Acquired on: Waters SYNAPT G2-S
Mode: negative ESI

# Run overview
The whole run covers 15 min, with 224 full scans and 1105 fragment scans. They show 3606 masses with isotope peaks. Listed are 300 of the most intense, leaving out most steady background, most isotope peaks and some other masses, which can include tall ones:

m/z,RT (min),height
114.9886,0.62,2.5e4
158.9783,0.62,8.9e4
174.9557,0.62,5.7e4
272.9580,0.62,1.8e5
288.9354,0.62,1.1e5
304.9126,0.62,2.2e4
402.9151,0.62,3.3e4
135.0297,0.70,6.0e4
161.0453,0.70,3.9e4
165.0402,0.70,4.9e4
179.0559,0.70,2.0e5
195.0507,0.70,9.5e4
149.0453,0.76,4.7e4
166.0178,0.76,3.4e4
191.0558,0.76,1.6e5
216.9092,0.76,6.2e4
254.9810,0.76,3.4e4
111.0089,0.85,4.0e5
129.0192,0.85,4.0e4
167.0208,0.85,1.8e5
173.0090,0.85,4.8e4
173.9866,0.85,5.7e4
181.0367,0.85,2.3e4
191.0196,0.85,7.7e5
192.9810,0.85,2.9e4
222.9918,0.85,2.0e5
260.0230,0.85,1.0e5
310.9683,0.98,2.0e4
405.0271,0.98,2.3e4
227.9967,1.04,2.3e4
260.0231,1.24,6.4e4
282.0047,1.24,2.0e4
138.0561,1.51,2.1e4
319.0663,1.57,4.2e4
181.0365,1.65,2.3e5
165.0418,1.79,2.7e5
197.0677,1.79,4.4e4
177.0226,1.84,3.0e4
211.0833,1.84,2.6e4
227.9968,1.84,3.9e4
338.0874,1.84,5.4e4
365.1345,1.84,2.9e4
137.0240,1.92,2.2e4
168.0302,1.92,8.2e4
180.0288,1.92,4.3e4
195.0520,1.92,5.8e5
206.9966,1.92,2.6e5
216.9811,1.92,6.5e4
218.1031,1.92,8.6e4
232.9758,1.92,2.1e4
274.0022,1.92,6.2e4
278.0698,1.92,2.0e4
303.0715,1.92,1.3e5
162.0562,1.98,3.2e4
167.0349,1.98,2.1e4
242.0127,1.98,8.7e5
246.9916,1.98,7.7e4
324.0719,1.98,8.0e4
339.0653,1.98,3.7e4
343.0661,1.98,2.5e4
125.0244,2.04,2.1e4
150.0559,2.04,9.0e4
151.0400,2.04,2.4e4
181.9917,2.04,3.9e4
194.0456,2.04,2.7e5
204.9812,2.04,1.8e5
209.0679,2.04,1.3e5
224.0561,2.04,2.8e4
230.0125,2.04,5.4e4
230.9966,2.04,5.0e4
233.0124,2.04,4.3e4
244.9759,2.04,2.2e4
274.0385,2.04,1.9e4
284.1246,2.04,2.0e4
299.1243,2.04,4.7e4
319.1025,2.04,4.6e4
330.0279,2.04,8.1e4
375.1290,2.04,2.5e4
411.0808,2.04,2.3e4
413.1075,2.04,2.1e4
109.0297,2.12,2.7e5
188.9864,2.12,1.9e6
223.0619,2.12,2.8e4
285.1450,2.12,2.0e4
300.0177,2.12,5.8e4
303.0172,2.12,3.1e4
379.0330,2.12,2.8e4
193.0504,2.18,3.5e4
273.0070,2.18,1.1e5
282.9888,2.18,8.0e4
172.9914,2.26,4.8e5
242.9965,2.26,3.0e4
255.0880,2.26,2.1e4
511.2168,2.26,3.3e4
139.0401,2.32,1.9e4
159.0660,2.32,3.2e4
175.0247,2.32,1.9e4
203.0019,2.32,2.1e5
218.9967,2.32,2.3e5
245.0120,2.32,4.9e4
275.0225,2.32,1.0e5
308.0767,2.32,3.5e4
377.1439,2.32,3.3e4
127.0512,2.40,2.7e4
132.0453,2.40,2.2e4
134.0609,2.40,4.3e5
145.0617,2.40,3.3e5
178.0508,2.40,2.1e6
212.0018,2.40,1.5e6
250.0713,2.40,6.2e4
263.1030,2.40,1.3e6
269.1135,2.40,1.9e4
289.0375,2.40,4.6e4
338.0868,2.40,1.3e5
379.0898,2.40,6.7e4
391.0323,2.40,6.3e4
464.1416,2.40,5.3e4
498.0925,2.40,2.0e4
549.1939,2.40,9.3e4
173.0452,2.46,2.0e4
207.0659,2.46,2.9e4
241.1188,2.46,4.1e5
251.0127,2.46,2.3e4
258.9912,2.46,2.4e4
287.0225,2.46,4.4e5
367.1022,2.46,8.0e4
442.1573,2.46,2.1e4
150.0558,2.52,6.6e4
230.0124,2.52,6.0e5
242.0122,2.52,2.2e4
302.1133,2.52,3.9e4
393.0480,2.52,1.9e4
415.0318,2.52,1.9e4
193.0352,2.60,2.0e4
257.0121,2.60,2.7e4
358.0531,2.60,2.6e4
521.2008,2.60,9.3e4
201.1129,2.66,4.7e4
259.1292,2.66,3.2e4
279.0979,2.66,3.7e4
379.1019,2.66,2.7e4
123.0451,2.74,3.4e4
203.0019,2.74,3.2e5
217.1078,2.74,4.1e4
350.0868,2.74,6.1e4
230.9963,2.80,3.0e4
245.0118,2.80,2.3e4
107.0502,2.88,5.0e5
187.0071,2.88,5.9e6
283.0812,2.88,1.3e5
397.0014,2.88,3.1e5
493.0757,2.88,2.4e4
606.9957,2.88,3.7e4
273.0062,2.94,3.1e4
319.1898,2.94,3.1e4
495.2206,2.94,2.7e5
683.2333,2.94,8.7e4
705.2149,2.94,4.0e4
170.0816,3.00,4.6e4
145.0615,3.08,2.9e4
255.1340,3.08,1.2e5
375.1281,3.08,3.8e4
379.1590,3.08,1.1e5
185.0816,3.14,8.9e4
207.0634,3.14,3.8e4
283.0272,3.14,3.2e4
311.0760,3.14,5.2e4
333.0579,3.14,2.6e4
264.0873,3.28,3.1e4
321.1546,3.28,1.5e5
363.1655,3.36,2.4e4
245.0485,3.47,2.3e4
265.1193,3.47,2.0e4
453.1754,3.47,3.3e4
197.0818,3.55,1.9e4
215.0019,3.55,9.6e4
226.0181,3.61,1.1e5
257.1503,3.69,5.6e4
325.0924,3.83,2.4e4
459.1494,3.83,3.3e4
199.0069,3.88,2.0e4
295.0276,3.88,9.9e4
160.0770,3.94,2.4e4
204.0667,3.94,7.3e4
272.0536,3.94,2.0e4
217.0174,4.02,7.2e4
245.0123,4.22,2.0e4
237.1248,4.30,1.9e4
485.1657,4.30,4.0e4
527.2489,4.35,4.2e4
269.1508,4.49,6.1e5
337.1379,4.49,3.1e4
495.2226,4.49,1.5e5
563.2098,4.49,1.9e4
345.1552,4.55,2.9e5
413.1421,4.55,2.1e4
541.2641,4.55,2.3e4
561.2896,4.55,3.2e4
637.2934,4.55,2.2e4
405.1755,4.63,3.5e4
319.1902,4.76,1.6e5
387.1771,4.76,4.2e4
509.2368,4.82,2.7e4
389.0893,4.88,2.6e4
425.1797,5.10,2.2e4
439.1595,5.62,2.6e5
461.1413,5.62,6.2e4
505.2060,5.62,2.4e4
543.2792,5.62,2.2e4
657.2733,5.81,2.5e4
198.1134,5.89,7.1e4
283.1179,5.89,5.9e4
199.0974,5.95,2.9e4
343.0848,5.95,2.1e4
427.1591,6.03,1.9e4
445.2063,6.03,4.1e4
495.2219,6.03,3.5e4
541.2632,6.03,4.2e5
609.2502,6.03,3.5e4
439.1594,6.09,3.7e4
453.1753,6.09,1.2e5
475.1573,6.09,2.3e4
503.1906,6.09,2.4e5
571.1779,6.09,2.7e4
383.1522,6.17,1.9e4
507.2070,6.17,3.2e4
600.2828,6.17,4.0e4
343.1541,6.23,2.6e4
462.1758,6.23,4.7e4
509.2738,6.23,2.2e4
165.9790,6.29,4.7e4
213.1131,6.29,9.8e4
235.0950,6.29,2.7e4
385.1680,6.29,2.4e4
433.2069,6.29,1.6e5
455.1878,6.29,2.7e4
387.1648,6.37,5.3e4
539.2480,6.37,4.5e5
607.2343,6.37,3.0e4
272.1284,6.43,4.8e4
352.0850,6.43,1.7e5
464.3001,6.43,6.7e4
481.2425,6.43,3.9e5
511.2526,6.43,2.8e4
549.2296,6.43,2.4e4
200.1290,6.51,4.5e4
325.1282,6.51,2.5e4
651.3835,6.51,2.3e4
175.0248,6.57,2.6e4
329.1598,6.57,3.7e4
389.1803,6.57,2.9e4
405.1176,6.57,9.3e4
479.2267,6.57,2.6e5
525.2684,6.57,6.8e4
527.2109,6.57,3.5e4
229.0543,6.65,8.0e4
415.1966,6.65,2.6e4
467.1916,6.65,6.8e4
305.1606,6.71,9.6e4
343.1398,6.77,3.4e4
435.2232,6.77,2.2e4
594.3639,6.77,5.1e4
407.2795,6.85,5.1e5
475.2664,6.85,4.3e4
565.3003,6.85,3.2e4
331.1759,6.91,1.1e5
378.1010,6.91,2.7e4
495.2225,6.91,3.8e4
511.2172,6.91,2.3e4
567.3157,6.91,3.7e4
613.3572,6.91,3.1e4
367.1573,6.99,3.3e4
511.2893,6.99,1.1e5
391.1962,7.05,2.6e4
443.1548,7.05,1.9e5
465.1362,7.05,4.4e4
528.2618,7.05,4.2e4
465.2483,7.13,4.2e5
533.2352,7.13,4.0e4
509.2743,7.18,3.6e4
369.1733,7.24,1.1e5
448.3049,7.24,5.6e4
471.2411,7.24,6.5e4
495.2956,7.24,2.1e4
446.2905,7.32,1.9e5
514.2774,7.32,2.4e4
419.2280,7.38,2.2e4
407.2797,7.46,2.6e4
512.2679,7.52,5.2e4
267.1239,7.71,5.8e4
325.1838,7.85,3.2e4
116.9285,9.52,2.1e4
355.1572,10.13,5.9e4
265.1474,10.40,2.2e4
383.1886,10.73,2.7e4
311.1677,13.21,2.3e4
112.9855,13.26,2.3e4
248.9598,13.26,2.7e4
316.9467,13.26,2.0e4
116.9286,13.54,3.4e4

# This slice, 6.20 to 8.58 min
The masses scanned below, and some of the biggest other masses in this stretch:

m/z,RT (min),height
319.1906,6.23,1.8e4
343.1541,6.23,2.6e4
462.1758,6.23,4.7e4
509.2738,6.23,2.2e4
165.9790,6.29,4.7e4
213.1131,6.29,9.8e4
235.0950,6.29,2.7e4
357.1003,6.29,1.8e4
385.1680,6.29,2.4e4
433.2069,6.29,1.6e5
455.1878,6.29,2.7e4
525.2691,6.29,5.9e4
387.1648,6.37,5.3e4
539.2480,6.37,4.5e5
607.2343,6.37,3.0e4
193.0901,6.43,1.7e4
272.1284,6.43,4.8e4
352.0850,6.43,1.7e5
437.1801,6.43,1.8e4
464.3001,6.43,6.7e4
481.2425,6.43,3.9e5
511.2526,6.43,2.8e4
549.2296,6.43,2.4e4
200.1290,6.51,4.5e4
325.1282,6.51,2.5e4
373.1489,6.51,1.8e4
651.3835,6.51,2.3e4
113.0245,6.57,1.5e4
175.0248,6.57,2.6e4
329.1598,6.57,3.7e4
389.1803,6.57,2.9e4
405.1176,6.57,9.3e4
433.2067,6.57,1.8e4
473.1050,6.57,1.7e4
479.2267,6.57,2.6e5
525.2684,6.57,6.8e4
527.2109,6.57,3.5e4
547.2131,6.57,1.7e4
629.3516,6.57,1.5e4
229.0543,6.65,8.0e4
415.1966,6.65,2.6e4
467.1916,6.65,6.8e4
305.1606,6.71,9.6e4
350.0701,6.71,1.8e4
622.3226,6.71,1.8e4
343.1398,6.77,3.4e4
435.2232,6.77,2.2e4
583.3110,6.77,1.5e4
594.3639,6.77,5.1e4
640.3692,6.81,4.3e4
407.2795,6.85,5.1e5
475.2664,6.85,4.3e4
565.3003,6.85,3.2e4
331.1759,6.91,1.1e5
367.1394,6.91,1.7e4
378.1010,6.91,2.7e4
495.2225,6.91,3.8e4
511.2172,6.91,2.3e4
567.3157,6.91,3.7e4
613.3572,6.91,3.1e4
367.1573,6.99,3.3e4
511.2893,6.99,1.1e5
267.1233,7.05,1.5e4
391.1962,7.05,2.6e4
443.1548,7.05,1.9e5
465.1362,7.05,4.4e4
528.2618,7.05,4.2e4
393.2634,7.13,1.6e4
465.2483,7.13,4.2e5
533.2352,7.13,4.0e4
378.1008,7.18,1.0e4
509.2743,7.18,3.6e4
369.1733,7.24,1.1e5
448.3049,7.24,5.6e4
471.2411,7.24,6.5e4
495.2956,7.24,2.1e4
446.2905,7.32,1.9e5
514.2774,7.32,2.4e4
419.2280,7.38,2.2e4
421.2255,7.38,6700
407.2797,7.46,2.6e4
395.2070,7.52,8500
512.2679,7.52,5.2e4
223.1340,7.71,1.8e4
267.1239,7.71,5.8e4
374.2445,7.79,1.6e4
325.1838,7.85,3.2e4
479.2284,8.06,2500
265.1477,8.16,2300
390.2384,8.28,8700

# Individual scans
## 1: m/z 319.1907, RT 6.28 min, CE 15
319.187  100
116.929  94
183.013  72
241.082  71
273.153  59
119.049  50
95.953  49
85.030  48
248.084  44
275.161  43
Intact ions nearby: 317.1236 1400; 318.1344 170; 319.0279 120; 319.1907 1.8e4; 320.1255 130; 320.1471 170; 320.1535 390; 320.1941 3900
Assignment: Ion formula probably C19H27O4-. Much of the strong signal is not assigned to this ion.

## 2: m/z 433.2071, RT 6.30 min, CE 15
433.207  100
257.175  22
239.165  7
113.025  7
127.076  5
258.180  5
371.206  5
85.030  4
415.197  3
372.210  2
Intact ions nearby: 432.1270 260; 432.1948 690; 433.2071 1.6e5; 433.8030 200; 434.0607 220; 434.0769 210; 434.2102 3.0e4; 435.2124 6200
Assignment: Ion C20H33O10-, likely [M-H]- of C20H34O10; structure open.
Peaks:
85.030 C4H5O2-
113.025 C5H5O3-
127.076 C7H11O2-
239.165 C14H23O3-
257.175 C14H25O4-
371.206 C19H31O7-
415.197 C20H31O9-
433.207 C20H33O10- (precursor)

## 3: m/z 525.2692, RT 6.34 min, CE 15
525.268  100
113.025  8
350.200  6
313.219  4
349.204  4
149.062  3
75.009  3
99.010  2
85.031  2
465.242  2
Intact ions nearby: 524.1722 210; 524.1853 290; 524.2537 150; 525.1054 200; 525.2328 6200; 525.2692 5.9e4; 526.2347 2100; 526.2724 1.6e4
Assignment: Ion formula probably C27H41O10-.
Peaks:
75.009 C2H3O3-
85.031 C4H5O2-
99.010 C4H3O3-
113.025 C5H5O3-
149.062 C9H9O2-
313.219 C21H29O2-
349.204 C20H29O5-
525.268 C27H41O10- (precursor)

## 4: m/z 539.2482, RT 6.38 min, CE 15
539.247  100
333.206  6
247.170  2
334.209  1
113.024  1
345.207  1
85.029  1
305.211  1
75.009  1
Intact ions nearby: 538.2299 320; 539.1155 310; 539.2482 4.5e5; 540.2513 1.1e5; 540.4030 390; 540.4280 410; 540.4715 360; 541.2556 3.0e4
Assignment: Ion formula probably C27H39O11-. Another ion of the same compound would help confirm this.
Peaks:
75.009 C2H3O3-
85.029 C4H5O2-
113.024 C5H5O3-
247.170 C16H23O2-
305.211 C19H29O3-
333.206 C20H29O4-
345.207 C21H29O4-
539.247 C27H39O11- (precursor)

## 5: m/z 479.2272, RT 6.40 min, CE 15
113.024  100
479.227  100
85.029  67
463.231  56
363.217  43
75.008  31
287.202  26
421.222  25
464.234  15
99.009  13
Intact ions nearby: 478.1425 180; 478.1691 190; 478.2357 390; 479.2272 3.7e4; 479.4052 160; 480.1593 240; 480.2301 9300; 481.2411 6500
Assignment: Ion C25H35O9-, likely [M-H]- of C25H36O9; structure open. This scan alone may not settle the call.
Peaks:
75.008 C2H3O3-
85.029 C4H5O2-
99.009 C4H3O3-
113.024 C5H5O3-
287.202 C19H27O2-
363.217 C21H31O5-
421.222 C23H33O7-
479.227 C25H35O9- (precursor)
Ranked candidates for C25H36O9 [M-H]-:
11-Oxo-androsterone glucuronide, CC12CC(=O)C3C(CCC4CC(OC5OC(C(=O)O)C(O)C(O)C5O)CCC43C)C1CCC2=O 0.13
something else 0.87

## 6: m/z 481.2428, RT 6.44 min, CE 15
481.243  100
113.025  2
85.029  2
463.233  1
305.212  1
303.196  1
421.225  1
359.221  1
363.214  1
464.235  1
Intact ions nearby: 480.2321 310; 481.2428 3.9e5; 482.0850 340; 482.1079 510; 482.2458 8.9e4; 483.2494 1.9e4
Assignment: Ion formula C25H37O9-; adduct and structure open.
Peaks:
85.029 C4H5O2-
113.025 C5H5O3-
303.196 C19H27O3-
305.212 C19H29O3-
359.221 C22H31O4-
421.225 C23H33O7-
463.233 C25H35O8-
481.243 C25H37O9- (precursor)

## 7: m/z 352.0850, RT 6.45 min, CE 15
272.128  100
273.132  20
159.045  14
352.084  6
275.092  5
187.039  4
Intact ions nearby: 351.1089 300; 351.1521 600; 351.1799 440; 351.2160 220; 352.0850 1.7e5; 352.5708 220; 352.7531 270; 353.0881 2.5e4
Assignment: Ion C16H18NO6S-, likely [M-H]- of C16H19NO6S; structure open.
Peaks:
159.045 C10H7O2-
187.039 C11H7O3-
272.128 C16H18NO3-
275.092 C15H15O5-
352.084 C16H18NO6S- (precursor)

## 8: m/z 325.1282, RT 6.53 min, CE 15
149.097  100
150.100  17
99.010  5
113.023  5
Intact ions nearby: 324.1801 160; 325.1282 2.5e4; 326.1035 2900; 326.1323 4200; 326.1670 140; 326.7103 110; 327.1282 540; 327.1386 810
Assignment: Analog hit: Thymol-beta-D-glucoside | Cc1ccc(C(C)C)c(OC2OC(CO)C(O)C(O)C2O)c1 | [M-H]- | delta +13.9793 | +O -H2. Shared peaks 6, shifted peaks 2. So [M-H]- of C16H22O7. Most simply CH2 oxidized to a carbonyl, position undetermined. Treat the relationship as a lead only.
Peaks:
99.010 C4H3O3-
149.097 C10H13O-

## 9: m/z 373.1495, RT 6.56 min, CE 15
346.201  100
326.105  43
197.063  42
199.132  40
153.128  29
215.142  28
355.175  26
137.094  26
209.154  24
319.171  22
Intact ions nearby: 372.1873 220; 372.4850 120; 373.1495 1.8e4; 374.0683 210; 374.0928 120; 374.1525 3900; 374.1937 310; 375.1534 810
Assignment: Ion formula probably C17H25O9-. Another ion of the same compound would help confirm this. Much of the strong signal is not assigned to this ion.

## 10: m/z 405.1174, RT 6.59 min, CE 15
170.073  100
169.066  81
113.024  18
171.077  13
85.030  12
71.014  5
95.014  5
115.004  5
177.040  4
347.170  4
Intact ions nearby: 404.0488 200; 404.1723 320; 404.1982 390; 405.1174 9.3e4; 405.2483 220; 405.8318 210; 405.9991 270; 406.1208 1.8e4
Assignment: No confident formula. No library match.

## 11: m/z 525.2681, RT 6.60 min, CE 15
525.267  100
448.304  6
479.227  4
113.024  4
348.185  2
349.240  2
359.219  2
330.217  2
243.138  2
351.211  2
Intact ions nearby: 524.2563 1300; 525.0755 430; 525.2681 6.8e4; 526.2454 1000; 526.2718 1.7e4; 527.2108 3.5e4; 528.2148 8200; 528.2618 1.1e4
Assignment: Ion formula probably C27H41O10-. This scan alone may not settle the call.

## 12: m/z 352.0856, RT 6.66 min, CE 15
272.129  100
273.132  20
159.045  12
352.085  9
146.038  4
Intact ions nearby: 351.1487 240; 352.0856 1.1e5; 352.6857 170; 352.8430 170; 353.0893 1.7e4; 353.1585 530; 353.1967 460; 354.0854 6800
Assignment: Ion C16H18NO6S-, likely [M-H]- of C16H19NO6S; structure open.
Peaks:
159.045 C10H7O2-
272.129 C16H18NO3-
352.085 C16H18NO6S- (precursor)

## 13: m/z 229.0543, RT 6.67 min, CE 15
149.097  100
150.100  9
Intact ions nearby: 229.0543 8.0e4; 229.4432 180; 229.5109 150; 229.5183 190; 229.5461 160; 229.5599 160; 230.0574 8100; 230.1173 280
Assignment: Ion C10H13O4S-, likely [M-H]- of C10H14O4S; structure open. Likely class: Organic sulfuric acids and derivatives.
Peaks:
149.097 C10H13O-
Ranked candidates for C10H14O4S [M-H]-:
(2-methyl-5-propan-2-ylphenyl) hydrogen sulfate, Cc1ccc(C(C)C)cc1OS(=O)(=O)O 0.09
CC(C)(C)c1cccc(OS(=O)(=O)O)c1 (in silico) 0.05
thymol sulfate, Cc1ccc(C(C)C)c(OS(=O)(=O)O)c1 0.04
(4-tert-butylphenyl) hydrogen sulfate, CC(C)(C)c1ccc(OS(=O)(=O)O)cc1 (in silico) 0.03
something else 0.79

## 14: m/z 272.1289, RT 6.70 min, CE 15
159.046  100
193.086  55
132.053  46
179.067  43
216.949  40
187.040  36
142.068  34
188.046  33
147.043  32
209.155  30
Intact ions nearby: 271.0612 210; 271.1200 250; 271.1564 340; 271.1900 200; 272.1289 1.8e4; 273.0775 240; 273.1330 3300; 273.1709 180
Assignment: This mass peaks at the same time as that of scan 7, whose fragments include this mass, so it may be a piece broken off in the ion source. From this scan alone: Ion formula probably C16H18NO3-. Much of the strong signal is not assigned to this ion.

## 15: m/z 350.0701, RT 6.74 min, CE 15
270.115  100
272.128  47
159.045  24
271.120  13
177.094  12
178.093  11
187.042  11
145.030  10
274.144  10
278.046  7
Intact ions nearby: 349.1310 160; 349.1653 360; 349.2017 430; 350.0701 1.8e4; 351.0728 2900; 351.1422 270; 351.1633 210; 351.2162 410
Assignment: Ion formula probably C16H16NO6S-.
Peaks:
145.030 C9H5O2-
159.045 C10H7O2-
187.042 C8H11O3S-
270.115 C16H16NO3-

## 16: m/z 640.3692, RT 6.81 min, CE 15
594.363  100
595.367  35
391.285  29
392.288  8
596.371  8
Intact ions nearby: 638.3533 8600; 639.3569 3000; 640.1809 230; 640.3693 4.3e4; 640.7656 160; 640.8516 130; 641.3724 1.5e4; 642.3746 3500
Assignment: Ion formula C33H54NO11-; adduct and structure open. Likely class: Steroids and steroid derivatives.
Peaks:
391.285 C24H39O4-
594.363 C32H52NO9-

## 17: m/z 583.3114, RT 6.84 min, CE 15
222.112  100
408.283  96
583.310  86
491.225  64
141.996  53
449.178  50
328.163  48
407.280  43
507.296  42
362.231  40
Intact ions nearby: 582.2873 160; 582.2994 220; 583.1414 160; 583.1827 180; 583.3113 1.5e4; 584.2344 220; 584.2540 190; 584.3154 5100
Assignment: Ion formula C30H47O11-; adduct and structure open. This scan alone may not settle the call. Much of the strong signal is not assigned to this ion.

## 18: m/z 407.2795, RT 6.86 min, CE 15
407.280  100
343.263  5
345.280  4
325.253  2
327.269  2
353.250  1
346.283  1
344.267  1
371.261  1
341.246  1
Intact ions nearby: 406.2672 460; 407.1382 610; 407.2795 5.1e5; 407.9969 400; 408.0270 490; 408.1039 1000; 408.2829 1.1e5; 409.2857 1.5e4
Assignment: Ion formula C24H39O5-; adduct and structure open. Likely class: Steroids and steroid derivatives.
Peaks:
325.253 C23H33O-
327.269 C23H35O-
343.263 C23H35O2-
345.280 C23H37O2-
353.250 C24H33O2-
371.261 C24H35O3-
407.280 C24H39O5- (precursor)

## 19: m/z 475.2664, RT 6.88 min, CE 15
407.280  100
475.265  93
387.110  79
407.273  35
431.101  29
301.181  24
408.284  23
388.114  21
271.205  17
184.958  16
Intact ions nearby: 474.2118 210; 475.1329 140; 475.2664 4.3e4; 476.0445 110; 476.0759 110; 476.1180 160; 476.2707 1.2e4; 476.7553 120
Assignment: Ion formula C25H40NaO7-; adduct and structure open. Another ion of the same compound would help confirm this.

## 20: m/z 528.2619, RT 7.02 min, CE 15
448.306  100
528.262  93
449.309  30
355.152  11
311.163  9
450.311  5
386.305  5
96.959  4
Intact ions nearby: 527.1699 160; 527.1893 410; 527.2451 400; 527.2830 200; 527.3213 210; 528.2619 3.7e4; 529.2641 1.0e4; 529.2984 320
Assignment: Ion C26H42NO8S-, likely [M-H]- of C26H43NO8S; structure open. Likely class: Steroids and steroid derivatives.
Peaks:
96.959 HO4S-
386.305 C25H40NO2-
448.306 C26H42NO5-
528.262 C26H42NO8S- (precursor)
Ranked candidates for C26H43NO8S [M-H]-:
CC(CCC(=O)NCC(=O)O)C1CCC2C3C(O)CC4CC(OS(=O)(=O)O)CCC4(C)C3CCC12C 0.16
something else 0.84

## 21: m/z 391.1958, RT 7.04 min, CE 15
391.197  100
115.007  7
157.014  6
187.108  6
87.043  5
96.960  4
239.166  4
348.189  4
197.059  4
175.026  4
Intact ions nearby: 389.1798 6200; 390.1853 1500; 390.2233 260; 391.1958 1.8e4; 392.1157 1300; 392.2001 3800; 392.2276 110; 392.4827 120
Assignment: Ion formula C18H31O9-; adduct and structure open. Another ion of the same compound would help confirm this.

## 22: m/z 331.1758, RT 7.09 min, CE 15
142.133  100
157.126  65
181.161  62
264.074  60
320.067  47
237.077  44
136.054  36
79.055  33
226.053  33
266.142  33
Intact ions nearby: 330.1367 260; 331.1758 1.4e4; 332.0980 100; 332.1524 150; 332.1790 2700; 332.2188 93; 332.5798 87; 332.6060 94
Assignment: Ion formula probably C16H27O7-. This scan alone may not settle the call. Much of the strong signal is not assigned to this ion.

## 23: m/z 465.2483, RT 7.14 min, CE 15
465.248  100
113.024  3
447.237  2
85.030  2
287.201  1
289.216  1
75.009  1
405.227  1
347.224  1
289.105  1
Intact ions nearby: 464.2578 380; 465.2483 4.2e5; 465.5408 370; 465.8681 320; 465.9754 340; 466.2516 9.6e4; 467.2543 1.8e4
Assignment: Ion formula C25H37O8-; adduct and structure open. Likely class: Steroids and steroid derivatives.
Peaks:
75.009 C2H3O3-
85.030 C4H5O2-
113.024 C5H5O3-
287.201 C19H27O2-
289.216 C19H29O2-
347.224 C21H31O4-
405.227 C23H33O6-
447.237 C25H35O7-
465.248 C25H37O8- (precursor)

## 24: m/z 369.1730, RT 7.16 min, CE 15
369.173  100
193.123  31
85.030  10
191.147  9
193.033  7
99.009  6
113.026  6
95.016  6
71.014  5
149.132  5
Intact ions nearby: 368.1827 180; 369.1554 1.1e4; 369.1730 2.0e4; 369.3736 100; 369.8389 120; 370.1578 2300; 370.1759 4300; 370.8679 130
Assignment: Likely epiandrosterone sulfate, CC12CCC3C(CCC4CC(OS(=O)(=O)O)CCC43C)C1CCC2=O (C19H30O5S, [M-H]-). Likely class: Steroids and steroid derivatives. This scan alone may not settle the call.
Peaks:
71.014 C3H3O2-
85.030 C4H5O2-
99.009 C4H3O3-
113.026 C5H5O3-
191.147 C10H23OS-
193.033 C10H9O2S-
193.123 C12H17O2-
369.173 C19H29O5S- (precursor)
Ranked candidates for C19H30O5S [M-H]-:
epiandrosterone sulfate, CC12CCC3C(CCC4CC(OS(=O)(=O)O)CCC43C)C1CCC2=O 0.73
4-androsten-3beta,17beta-diol 17-sulfate, CC12CCC(O)C=C1CCC1C2CCC2(C)C(OS(=O)(=O)O)CCC12 0.04
something else 0.23

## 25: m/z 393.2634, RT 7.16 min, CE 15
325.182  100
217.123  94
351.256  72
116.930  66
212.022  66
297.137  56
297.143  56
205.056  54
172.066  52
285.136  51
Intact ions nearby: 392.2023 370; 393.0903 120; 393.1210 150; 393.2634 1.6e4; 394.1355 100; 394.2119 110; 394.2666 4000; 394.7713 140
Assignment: Ion formula probably C23H37O5-. This scan alone may not settle the call. Much of the strong signal is not assigned to this ion.

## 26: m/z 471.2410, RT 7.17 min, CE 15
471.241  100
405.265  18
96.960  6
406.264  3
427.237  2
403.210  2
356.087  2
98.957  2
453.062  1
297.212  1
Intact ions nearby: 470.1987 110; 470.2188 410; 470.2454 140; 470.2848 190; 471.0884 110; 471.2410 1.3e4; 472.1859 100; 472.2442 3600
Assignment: Ion C24H39O7S-, likely [M-H]- of C24H40O7S; structure open. Likely class: Steroids and steroid derivatives. This scan alone may not settle the call.
Peaks:
96.960 HO4S-
403.210 C23H31O6-
405.265 C24H37O5-
471.241 C24H39O7S- (precursor)
Ranked candidates for C24H40O7S [M-H]-:
Ursodeoxycholic acid 3-sulfate, CC(CCC(=O)O)C1CCC2C3C(O)CC4CC(OS(=O)(=O)O)CCC4(C)C3CCC12C 0.04
3-Ketopetromyzonol sulfate, CC(CCCOS(=O)(=O)O)C1CCC2C3C(O)CC4CC(=O)CCC4(C)C3CC(O)C12C 0.04
deoxycholic acid 12-sulfate, CC(CCC(=O)O)C1CCC2C3CCC4CC(O)CCC4(C)C3CC(OS(=O)(=O)O)C12C 0.04
Chenodeoxycholic acid sulfate, CC(CCC(=O)O)C1CCC2C3C(OS(=O)(=O)O)CC4CC(O)CCC4(C)C3CCC12C 0.03
something else 0.85

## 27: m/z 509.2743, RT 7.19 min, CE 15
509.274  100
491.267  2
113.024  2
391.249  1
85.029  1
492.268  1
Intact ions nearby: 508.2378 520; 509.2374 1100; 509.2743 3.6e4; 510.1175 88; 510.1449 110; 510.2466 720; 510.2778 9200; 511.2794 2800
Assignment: Ion formula C27H41O9-; adduct and structure open.
Peaks:
85.029 C4H5O2-
113.024 C5H5O3-
391.249 C23H35O5-
491.267 C27H39O8-
509.274 C27H41O9- (precursor)

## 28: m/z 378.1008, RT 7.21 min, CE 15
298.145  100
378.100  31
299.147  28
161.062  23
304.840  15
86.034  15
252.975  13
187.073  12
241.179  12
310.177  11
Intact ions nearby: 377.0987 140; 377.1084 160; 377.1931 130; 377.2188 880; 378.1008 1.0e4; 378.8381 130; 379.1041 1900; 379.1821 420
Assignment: Ion C18H20NO6S-, likely [M-H]- of C18H21NO6S; structure open. This scan alone may not settle the call.
Peaks:
161.062 C10H9O2-
298.145 C18H20NO3-
378.100 C18H20NO6S- (precursor)

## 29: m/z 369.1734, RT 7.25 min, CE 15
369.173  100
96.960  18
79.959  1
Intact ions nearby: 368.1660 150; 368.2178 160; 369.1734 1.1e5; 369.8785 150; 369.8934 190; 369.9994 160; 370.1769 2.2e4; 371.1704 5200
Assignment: Ion C19H29O5S-, likely [M-H]- of C19H30O5S; structure open. Likely class: Steroids and steroid derivatives.
Peaks:
96.960 HO4S-
369.173 C19H29O5S- (precursor)

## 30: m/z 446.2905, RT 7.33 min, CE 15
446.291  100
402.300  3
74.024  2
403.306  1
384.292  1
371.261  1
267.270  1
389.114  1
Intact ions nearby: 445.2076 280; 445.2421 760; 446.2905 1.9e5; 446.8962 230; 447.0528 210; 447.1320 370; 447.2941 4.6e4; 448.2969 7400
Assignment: Ion C26H40NO5-, likely [M-H]- of C26H41NO5; structure open. Likely class: Steroids and steroid derivatives.
Peaks:
74.024 C2H4NO2-
267.270 C18H35O-
371.261 C24H35O3-
384.292 C25H38NO2-
402.300 C25H40NO3-
446.291 C26H40NO5- (precursor)
Ranked candidates for C26H41NO5 [M-H]-:
7-oxo-glycolithocholate, CC(CCC(=O)NCC(=O)O)C1CCC2C3C(=O)CC4CC(O)CCC4(C)C3CCC12C 0.08
CC(CCC(=O)NCC(=O)O)C1CCC2C3CCC4CC(=O)CCC4(C)C3CC(O)C12C (in silico) 0.03
something else 0.89

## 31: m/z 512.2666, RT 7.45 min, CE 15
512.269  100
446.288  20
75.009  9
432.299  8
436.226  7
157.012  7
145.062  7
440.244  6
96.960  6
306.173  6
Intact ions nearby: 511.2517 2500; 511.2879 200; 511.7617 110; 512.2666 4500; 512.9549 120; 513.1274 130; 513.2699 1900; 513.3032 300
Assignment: Ion formula C26H42NO7S-; adduct and structure open. This scan alone may not settle the call.

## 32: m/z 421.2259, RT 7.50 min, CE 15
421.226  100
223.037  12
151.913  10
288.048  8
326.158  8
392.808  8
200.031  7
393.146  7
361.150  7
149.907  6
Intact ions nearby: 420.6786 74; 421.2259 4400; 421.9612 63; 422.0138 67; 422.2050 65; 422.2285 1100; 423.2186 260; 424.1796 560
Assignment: Ion formula probably C20H37O7S-. This scan alone may not settle the call.

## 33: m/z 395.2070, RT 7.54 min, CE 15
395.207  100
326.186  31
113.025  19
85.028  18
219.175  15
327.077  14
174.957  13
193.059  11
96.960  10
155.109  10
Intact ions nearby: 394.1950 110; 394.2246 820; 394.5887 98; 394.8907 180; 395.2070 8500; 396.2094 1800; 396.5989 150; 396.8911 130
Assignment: Ion formula probably C21H31O7-.

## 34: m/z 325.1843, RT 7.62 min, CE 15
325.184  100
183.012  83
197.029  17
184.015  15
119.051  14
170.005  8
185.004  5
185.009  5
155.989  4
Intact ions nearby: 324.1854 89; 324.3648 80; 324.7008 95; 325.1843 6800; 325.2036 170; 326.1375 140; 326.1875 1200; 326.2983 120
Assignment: Ion C18H29O3S-, likely [M-H]- of C18H30O3S; structure open. Likely class: Benzene and substituted derivatives. This scan alone may not settle the call.
Peaks:
119.051 C8H7O-
183.012 C8H7O3S-
197.029 C9H9O3S-
325.184 C18H29O3S- (precursor)
Ranked candidates for C18H30O3S [M-H]-:
4-dodecan-6-ylbenzenesulfonic acid, CCCCCCC(CCCCC)c1ccc(S(=O)(=O)O)cc1 0.21
4-dodecan-3-ylbenzenesulfonic acid, CCCCCCCCCC(CC)c1ccc(S(=O)(=O)O)cc1 0.12
4-dodecan-5-ylbenzenesulfonic acid, CCCCCCCC(CCCC)c1ccc(S(=O)(=O)O)cc1 0.10
Dodecylbenzenesulfonic acid, CCCCCCCCCCCCc1ccc(S(=O)(=O)O)cc1 0.04
4-dodecan-4-ylbenzenesulfonic acid, CCCCCCCCC(CCC)c1ccc(S(=O)(=O)O)cc1 0.03
something else 0.50

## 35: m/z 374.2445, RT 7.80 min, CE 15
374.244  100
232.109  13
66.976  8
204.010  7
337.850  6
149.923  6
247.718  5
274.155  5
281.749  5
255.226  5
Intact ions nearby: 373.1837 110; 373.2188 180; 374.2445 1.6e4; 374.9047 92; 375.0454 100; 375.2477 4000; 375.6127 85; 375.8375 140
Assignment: Ion formula probably C21H32N3O3-. This scan alone may not settle the call.

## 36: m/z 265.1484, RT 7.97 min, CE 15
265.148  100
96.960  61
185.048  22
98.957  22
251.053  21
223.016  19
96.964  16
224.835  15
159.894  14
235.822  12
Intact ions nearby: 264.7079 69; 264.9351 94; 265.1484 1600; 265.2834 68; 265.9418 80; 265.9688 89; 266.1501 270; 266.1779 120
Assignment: Ion formula probably C12H25O4S-. This scan alone may not settle the call.

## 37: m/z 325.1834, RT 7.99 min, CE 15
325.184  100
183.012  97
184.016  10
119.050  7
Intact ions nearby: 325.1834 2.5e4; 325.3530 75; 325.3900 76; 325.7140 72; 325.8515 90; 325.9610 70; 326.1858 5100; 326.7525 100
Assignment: Ion C18H29O3S-, likely [M-H]- of C18H30O3S; structure open. Likely class: Benzene and substituted derivatives.
Peaks:
119.050 C8H7O-
183.012 C8H7O3S-
325.184 C18H29O3S- (precursor)
Ranked candidates for C18H30O3S [M-H]-:
4-dodecan-6-ylbenzenesulfonic acid, CCCCCCC(CCCCC)c1ccc(S(=O)(=O)O)cc1 0.24
4-dodecan-3-ylbenzenesulfonic acid, CCCCCCCCCC(CC)c1ccc(S(=O)(=O)O)cc1 0.13
4-dodecan-5-ylbenzenesulfonic acid, CCCCCCCC(CCCC)c1ccc(S(=O)(=O)O)cc1 0.11
Dodecylbenzenesulfonic acid, CCCCCCCCCCCCc1ccc(S(=O)(=O)O)cc1 0.05
4-dodecan-4-ylbenzenesulfonic acid, CCCCCCCCC(CCC)c1ccc(S(=O)(=O)O)cc1 0.04
something else 0.43

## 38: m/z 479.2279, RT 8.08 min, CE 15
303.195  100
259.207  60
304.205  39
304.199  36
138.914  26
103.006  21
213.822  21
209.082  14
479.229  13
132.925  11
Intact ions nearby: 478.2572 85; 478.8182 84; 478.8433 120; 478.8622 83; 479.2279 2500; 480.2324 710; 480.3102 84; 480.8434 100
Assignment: Ion formula probably C25H35O9-.
Peaks:
209.082 C11H13O4-
259.207 C18H27O-
303.195 C19H27O3-
479.229 C25H35O9- (precursor)

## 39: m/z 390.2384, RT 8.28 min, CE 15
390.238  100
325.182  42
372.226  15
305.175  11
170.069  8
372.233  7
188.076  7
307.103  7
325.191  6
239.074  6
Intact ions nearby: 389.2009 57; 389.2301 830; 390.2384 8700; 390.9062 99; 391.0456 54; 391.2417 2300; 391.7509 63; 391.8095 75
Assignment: Neutral losses: H2O to 372.226. Tentative formulas, best first: C21H32N3O4- 0.55. Top candidate: [M-H]- of C21H33N3O4. Assuming C21H32N3O4-: assigned product ions: 372.226 C21H30N3O3-, 325.191 C20H25N2O2-, 305.175 C18H25O4-. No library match.

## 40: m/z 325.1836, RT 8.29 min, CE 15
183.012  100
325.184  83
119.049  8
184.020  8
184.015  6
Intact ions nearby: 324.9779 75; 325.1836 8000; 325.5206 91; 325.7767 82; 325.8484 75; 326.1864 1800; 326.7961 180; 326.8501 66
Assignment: Ion C18H29O3S-, likely [M-H]- of C18H30O3S; structure open. Likely class: Benzene and substituted derivatives.
Peaks:
119.049 C8H7O-
183.012 C8H7O3S-
325.184 C18H29O3S- (precursor)
Ranked candidates for C18H30O3S [M-H]-:
4-dodecan-6-ylbenzenesulfonic acid, CCCCCCC(CCCCC)c1ccc(S(=O)(=O)O)cc1 0.24
4-dodecan-3-ylbenzenesulfonic acid, CCCCCCCCCC(CC)c1ccc(S(=O)(=O)O)cc1 0.13
4-dodecan-5-ylbenzenesulfonic acid, CCCCCCCC(CCCC)c1ccc(S(=O)(=O)O)cc1 0.11
Dodecylbenzenesulfonic acid, CCCCCCCCCCCCc1ccc(S(=O)(=O)O)cc1 0.05
4-dodecan-4-ylbenzenesulfonic acid, CCCCCCCCC(CCC)c1ccc(S(=O)(=O)O)cc1 0.04
something else 0.43

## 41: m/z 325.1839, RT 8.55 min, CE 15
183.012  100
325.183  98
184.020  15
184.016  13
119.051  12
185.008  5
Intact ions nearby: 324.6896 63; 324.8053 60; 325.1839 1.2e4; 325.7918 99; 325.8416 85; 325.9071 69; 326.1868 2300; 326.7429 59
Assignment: Ion C18H29O3S-, likely [M-H]- of C18H30O3S; structure open. Likely class: Benzene and substituted derivatives.
Peaks:
119.051 C8H7O-
183.012 C8H7O3S-
325.183 C18H29O3S- (precursor)
Ranked candidates for C18H30O3S [M-H]-:
4-dodecan-6-ylbenzenesulfonic acid, CCCCCCC(CCCCC)c1ccc(S(=O)(=O)O)cc1 0.24
4-dodecan-3-ylbenzenesulfonic acid, CCCCCCCCCC(CC)c1ccc(S(=O)(=O)O)cc1 0.13
4-dodecan-5-ylbenzenesulfonic acid, CCCCCCCC(CCCC)c1ccc(S(=O)(=O)O)cc1 0.11
Dodecylbenzenesulfonic acid, CCCCCCCCCCCCc1ccc(S(=O)(=O)O)cc1 0.05
4-dodecan-4-ylbenzenesulfonic acid, CCCCCCCCC(CCC)c1ccc(S(=O)(=O)O)cc1 0.04
something else 0.43

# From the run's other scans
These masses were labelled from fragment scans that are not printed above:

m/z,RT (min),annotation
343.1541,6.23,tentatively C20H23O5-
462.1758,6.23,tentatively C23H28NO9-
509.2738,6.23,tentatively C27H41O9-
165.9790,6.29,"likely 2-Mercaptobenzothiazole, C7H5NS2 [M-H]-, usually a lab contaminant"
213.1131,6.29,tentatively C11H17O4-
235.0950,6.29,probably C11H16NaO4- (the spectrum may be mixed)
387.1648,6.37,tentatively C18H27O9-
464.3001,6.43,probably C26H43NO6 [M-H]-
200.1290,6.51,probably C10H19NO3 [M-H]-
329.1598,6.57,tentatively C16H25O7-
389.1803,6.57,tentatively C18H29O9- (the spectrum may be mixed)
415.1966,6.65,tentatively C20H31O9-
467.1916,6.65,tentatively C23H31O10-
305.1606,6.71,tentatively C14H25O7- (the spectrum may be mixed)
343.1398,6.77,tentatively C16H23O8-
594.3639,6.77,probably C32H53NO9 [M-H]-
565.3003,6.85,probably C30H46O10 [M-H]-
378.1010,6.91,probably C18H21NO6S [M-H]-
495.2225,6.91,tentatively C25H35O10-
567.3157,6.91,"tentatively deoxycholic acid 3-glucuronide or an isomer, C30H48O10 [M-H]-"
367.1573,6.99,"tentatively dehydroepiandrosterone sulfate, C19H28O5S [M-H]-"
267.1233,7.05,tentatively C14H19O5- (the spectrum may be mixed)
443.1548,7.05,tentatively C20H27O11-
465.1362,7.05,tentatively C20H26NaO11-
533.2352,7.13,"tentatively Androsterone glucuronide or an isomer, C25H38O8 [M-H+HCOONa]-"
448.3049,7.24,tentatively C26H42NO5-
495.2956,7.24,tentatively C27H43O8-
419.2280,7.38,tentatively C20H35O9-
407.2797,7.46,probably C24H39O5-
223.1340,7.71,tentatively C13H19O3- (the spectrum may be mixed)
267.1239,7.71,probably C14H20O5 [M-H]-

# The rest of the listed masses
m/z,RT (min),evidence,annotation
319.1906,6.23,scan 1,tentatively C19H27O4- (the spectrum may be mixed)
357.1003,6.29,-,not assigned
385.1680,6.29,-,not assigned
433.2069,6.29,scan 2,probably C20H34O10 [M-H]-
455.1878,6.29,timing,probably [M+Na-2H]- of the molecule that gives 433.2069 (C20H34O10)
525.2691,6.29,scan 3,tentatively C27H41O10-
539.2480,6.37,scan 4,tentatively C27H39O11-
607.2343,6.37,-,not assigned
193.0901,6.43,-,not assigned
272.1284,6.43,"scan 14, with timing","C16H18NO3-, probably an in-source fragment of the molecule that gives 352.0850 (C16H19NO6S)"
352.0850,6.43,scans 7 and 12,probably C16H19NO6S [M-H]-
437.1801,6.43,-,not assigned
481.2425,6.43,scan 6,C25H37O9-
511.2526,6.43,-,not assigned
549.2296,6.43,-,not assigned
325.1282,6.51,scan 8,probably C16H22O7 [M-H]-
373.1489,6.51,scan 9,tentatively C17H25O9- (the spectrum may be mixed)
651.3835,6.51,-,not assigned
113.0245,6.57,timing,probably an in-source fragment of the molecule that gives 479.2267 (C25H36O9)
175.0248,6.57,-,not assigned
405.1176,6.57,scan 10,not assigned
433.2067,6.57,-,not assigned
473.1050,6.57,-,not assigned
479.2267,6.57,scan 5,probably C25H36O9 [M-H]-
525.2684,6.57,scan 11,tentatively C27H41O10-
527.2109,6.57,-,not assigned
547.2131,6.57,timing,probably [M-H+HCOONa]- of the molecule that gives 479.2267 (C25H36O9)
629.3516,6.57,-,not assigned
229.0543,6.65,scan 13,probably C10H14O4S [M-H]-
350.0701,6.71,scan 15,tentatively C16H16NO6S-
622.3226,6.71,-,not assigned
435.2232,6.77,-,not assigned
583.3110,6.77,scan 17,probably C30H47O11- (the spectrum may be mixed)
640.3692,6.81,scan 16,C33H54NO11-
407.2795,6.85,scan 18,C24H39O5-
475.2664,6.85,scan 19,probably C25H40NaO7-
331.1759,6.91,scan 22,tentatively C16H27O7- (the spectrum may be mixed)
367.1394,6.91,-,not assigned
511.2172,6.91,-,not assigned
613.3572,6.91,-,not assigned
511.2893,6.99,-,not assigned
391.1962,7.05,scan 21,probably C18H31O9-
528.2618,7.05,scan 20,probably C26H43NO8S [M-H]-
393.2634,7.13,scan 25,tentatively C23H37O5- (the spectrum may be mixed)
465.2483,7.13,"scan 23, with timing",probably [M-H]- of the molecule that gives 533.2352 (tentatively Androsterone glucuronide or an isomer)
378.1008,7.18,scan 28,probably C18H21NO6S [M-H]-
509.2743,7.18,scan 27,C27H41O9-
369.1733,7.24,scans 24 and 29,"likely epiandrosterone sulfate, C19H30O5S [M-H]-"
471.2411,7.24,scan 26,probably C24H40O7S [M-H]-
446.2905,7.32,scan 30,probably C26H41NO5 [M-H]-
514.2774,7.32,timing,probably [M-H+HCOONa]- of the molecule that gives 446.2905 (C26H41NO5)
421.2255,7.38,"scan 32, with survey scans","probably an isotope peak of 419.2280, and not the ion that its scan alone suggests"
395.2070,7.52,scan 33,tentatively C21H31O7-
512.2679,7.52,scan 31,probably C26H42NO7S-
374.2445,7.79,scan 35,tentatively C21H32N3O3-
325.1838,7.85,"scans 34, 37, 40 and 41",probably C18H30O3S [M-H]-
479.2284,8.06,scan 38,tentatively C25H35O9-
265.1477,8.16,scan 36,tentatively C12H25O4S-
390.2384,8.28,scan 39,not assigned

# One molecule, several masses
- At 6.29 min, 2 masses probably come from one molecule, C20H34O10: 433.2069 [M-H]- and 455.1878 [M+Na-2H]-.
- At 6.43 min, 2 masses probably come from one molecule, C16H19NO6S: 352.0850 [M-H]- and 272.1284 fragment.
- At 6.57 min, 3 masses probably come from one molecule, C25H36O9: 479.2267 [M-H]-, 547.2131 [M-H+HCOONa]- and 113.0245 fragment.
- At 7.13 min, 2 masses probably come from one molecule, tentatively Androsterone glucuronide or an isomer (C25H38O8): 533.2352 [M-H+HCOONa]- and 465.2483 [M-H]-.
- At 7.32 min, 2 masses probably come from one molecule, C26H41NO5: 446.2905 [M-H]- and 514.2774 [M-H+HCOONa]-.